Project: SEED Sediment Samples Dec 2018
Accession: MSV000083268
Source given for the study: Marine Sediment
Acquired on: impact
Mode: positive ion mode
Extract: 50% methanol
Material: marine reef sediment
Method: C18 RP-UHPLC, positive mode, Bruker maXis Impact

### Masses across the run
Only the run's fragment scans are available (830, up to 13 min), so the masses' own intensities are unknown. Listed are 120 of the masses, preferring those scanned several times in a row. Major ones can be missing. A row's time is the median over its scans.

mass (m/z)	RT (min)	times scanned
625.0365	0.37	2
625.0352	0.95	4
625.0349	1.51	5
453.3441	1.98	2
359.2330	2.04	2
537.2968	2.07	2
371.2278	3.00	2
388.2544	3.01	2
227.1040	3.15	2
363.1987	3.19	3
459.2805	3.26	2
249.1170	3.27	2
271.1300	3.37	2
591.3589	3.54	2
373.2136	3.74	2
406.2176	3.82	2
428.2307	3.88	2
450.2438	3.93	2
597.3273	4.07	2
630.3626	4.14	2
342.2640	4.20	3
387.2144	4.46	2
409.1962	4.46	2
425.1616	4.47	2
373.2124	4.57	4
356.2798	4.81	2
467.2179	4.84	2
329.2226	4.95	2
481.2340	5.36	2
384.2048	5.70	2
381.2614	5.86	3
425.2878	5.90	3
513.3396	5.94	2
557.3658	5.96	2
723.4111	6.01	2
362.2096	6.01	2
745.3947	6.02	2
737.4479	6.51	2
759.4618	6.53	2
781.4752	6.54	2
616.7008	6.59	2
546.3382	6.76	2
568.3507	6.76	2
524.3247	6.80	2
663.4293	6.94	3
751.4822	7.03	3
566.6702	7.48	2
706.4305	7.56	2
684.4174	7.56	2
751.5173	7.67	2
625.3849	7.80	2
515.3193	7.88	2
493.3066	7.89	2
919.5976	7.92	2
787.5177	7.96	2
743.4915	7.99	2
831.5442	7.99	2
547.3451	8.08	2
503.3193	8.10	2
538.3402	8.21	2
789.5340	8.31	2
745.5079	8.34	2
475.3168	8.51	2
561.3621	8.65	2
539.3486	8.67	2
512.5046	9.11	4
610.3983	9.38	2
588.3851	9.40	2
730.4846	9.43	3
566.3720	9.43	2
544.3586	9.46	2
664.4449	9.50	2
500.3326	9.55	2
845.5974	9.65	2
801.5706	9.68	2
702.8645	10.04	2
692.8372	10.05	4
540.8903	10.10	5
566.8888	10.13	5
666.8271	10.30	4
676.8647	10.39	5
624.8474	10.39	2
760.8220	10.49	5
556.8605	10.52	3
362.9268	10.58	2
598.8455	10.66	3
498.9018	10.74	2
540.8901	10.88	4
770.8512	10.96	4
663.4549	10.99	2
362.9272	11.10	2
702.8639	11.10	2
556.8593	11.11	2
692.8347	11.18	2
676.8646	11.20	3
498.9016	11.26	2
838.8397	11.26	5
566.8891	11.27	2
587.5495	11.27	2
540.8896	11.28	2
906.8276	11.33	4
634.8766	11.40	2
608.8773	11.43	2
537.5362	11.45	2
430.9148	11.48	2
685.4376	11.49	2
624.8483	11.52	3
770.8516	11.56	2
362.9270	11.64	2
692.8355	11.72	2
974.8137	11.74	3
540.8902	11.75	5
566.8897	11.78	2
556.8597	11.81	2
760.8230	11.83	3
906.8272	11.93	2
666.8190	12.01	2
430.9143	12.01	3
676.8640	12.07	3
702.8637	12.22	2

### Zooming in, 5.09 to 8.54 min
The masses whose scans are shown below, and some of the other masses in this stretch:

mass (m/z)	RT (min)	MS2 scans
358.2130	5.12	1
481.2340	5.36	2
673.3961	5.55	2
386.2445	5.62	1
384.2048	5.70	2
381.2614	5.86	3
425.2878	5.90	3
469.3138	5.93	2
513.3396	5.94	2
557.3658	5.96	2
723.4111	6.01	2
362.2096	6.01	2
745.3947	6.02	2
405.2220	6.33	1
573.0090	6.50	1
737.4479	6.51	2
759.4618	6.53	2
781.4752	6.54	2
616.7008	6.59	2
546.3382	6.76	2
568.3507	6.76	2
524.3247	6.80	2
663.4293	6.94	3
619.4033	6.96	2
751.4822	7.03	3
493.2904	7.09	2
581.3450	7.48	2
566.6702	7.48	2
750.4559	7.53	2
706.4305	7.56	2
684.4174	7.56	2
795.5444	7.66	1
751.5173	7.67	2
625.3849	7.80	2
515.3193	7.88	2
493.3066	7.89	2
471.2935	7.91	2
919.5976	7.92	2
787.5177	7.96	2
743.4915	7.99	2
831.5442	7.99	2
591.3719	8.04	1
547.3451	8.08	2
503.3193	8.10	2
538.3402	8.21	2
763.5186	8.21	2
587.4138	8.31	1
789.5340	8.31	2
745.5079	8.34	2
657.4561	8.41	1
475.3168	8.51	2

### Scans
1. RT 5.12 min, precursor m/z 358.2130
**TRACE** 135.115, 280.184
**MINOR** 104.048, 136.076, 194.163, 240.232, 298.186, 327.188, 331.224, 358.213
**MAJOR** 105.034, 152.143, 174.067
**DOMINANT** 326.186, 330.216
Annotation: Ion C20H28N3O3+, likely [M+H]+ of C20H27N3O3; structure open.
Peak formulas, by exact mass: 105.034: C7H5O+; 136.076: C8H10NO+; 152.143: C10H18N+; 174.067: C11H10O2+•; 326.186: C19H24N3O2+ loss of CH4O; 330.216: C19H28N3O2+ loss of CO; 358.213: precursor

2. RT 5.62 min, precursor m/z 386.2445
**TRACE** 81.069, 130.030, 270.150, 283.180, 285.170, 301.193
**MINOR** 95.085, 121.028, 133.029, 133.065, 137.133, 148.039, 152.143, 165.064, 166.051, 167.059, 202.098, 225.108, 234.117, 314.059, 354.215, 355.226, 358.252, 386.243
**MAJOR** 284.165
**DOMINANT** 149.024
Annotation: By mass alone: 152.143 C10H18N+, 137.133 C10H17+. No formula scored well. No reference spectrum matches.

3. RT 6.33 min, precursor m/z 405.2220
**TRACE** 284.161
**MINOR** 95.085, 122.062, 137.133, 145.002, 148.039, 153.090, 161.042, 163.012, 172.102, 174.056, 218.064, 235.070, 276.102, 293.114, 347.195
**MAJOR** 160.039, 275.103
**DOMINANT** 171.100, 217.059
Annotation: By mass alone: 137.133 C10H17+, 95.085 C7H11+. No formula scored well. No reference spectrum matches.

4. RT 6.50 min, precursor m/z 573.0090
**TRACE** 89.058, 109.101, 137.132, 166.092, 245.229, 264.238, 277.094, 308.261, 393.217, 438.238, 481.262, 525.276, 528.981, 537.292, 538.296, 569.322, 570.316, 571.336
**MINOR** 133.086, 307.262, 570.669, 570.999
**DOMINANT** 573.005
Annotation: By mass alone: 137.132 C10H17+, 133.086 C6H13O3+, 109.101 C8H13+. Possible markers: 133.086 (polyethylene glycol unit). No formula scored well. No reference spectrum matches.

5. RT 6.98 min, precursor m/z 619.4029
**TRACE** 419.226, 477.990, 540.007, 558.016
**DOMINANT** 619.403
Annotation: Ion formula probably C30H60NaO11+. This scan alone may not settle the call.

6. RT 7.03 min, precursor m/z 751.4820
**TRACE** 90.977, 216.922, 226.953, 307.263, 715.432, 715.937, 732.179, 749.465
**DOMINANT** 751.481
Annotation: Ion formula probably C36H72NaO14+. This scan alone may not settle the call.

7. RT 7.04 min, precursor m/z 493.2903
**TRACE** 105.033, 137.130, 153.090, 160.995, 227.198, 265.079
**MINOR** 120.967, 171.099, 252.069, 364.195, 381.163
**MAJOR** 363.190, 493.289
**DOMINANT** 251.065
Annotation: Ion C22H47NaO8P+, likely [M+Na]+ of C22H47O8P; structure open.
Peak formulas, by exact mass: 171.099: C7H16NaO3+; 251.065: C7H17NaO6P+; 363.190: C15H33NaO6P+; 493.289: precursor

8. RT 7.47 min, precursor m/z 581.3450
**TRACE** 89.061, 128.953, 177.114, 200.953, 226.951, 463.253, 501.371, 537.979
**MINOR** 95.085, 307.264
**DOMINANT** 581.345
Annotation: Ion formula probably C33H50NaO7+. This scan alone may not settle the call.

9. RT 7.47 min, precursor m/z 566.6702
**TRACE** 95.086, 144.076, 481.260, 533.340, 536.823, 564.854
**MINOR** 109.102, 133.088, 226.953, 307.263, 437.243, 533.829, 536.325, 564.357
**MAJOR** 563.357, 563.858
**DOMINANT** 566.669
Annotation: Reads as inorganic or metal-containing ion. This scan alone may not settle the call.

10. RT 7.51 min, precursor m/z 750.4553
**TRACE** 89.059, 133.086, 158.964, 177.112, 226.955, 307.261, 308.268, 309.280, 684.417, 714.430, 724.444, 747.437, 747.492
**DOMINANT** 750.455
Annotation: By mass alone: 133.086 C6H13O3+, 89.059 C4H9O2+. Possible markers: 133.086 (polyethylene glycol unit), 89.059 (polyethylene glycol unit). No formula scored well. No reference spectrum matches.

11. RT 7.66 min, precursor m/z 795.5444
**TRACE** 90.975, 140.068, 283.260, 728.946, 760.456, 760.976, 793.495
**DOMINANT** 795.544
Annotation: Ion formula probably C39H80NaO14+. This ion alone may not settle the call.

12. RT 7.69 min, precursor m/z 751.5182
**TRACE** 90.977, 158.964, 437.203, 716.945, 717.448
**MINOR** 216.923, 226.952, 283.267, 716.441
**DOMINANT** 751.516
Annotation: Ion formula probably C37H76NaO13+. This ion alone may not settle the call.

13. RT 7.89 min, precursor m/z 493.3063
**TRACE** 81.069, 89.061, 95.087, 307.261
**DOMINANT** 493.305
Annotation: Ion formula probably C30H41N2O4+. This scan alone may not settle the call.

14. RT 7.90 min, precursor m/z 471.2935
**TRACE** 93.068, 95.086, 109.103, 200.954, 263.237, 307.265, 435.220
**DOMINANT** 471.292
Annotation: Ion formula probably C25H43O8+. This scan alone may not settle the call.

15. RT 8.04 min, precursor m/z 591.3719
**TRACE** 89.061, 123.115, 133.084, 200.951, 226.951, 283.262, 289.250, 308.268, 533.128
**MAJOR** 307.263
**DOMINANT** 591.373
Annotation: Tentative formulas, best first: C28H56NaO11+ 0.44. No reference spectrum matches.

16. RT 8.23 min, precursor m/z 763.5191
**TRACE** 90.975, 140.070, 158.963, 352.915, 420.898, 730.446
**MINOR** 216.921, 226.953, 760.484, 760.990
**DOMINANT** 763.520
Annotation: Ion formula probably C38H76NaO13+. This scan alone may not settle the call.

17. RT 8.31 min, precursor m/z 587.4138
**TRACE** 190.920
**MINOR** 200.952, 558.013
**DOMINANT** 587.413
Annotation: Composition C30H60NaO9+; not identified further. This ion alone may not settle the call.

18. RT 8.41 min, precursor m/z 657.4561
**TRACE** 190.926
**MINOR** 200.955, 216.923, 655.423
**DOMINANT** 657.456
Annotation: Composition C34H66NaO10+; not identified further. This ion alone may not settle the call.

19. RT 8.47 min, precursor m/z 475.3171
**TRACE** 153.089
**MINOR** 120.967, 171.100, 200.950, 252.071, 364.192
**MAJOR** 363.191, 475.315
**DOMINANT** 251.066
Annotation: Ion C23H49NaO6P+, likely [M+Na]+ of C23H49O6P; structure open. Class: Organic phosphoric acids and derivatives.
Peak formulas, by exact mass: 153.089: C7H14NaO2+; 171.100: C7H16NaO3+; 251.066: C7H17NaO6P+; 363.191: C15H33NaO6P+; 475.315: precursor

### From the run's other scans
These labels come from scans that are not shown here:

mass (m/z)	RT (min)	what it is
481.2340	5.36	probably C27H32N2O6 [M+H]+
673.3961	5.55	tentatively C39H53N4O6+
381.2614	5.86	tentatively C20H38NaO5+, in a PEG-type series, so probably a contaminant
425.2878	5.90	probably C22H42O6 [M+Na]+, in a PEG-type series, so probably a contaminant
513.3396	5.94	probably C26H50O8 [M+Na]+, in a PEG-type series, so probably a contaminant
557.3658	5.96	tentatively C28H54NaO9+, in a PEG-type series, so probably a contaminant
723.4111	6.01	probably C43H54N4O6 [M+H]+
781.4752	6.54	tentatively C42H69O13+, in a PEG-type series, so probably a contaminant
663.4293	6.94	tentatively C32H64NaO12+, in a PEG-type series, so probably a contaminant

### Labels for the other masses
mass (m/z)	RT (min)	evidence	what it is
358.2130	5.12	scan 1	probably C20H27N3O3 [M+H]+
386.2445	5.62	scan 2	unassigned
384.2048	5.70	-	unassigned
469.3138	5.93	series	probably a PEG-type polymer or detergent, one of a series with steps of C2H4O
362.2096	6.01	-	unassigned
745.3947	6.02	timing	probably [M+Na]+ of the molecule that gives 723.4111 (C43H54N4O6)
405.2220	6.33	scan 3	unassigned
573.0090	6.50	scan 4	unassigned
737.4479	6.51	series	probably a PEG-type polymer or detergent, one of a series with steps of C2H4O
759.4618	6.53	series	probably a PEG-type polymer or detergent, one of a series with steps of C2H4O
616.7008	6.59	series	probably a PEG-type polymer or detergent, one of a series with steps of C2H4O
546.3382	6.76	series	probably a PEG-type polymer or detergent, one of a series with steps of C2H4O
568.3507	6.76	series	probably a PEG-type polymer or detergent, one of a series with steps of C2H4O
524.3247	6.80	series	probably a PEG-type polymer or detergent, one of a series with steps of C2H4O
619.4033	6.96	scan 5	tentatively C30H60NaO11+, in a PEG-type series, so probably a contaminant
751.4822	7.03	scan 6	tentatively C36H72NaO14+, in a PEG-type series, so probably a contaminant
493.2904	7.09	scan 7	probably C22H47O8P [M+Na]+
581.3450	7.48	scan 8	tentatively C33H50NaO7+, in a PEG-type series, so probably a contaminant
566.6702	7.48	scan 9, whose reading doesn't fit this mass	probably a PEG-type polymer or detergent, one of a series with steps of C2H4O
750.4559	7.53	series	probably a PEG-type polymer or detergent, one of a series with steps of C2H4O
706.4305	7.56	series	probably a PEG-type polymer or detergent, one of a series with steps of C2H4O
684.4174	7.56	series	probably a PEG-type polymer or detergent, one of a series with steps of C2H4O
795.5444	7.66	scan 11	tentatively C39H80NaO14+
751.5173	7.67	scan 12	tentatively C37H76NaO13+
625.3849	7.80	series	probably a PEG-type polymer or detergent, one of a series with steps of C2H4O
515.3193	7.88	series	probably a PEG-type polymer or detergent, one of a series with steps of C2H4O
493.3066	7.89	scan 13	tentatively C30H41N2O4+
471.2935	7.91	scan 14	tentatively C25H43O8+, in a PEG-type series, so probably a contaminant
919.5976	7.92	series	probably a PEG-type polymer or detergent, one of a series with steps of C2H4O
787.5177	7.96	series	probably a PEG-type polymer or detergent, one of a series with steps of C2H4O
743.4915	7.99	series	probably a PEG-type polymer or detergent, one of a series with steps of C2H4O
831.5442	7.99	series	probably a PEG-type polymer or detergent, one of a series with steps of C2H4O
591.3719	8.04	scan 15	unassigned
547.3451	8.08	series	probably a PEG-type polymer or detergent, one of a series with steps of C2H4O
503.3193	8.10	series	probably a PEG-type polymer or detergent, one of a series with steps of C2H4O
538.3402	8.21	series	probably a PEG-type polymer or detergent, one of a series with steps of C2H4O
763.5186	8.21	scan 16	tentatively C38H76NaO13+, in a PEG-type series, so probably a contaminant
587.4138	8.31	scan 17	probably C30H60NaO9+
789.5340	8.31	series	probably a PEG-type polymer or detergent, one of a series with steps of C2H4O
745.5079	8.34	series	probably a PEG-type polymer or detergent, one of a series with steps of C2H4O
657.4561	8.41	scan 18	probably C34H66NaO10+, in a PEG-type series, so probably a contaminant
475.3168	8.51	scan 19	probably C23H49O6P [M+Na]+

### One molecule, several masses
- At 6.01 min, 2 masses probably come from one molecule, C43H54N4O6: 723.4111 [M+H]+ and 745.3947 [M+Na]+.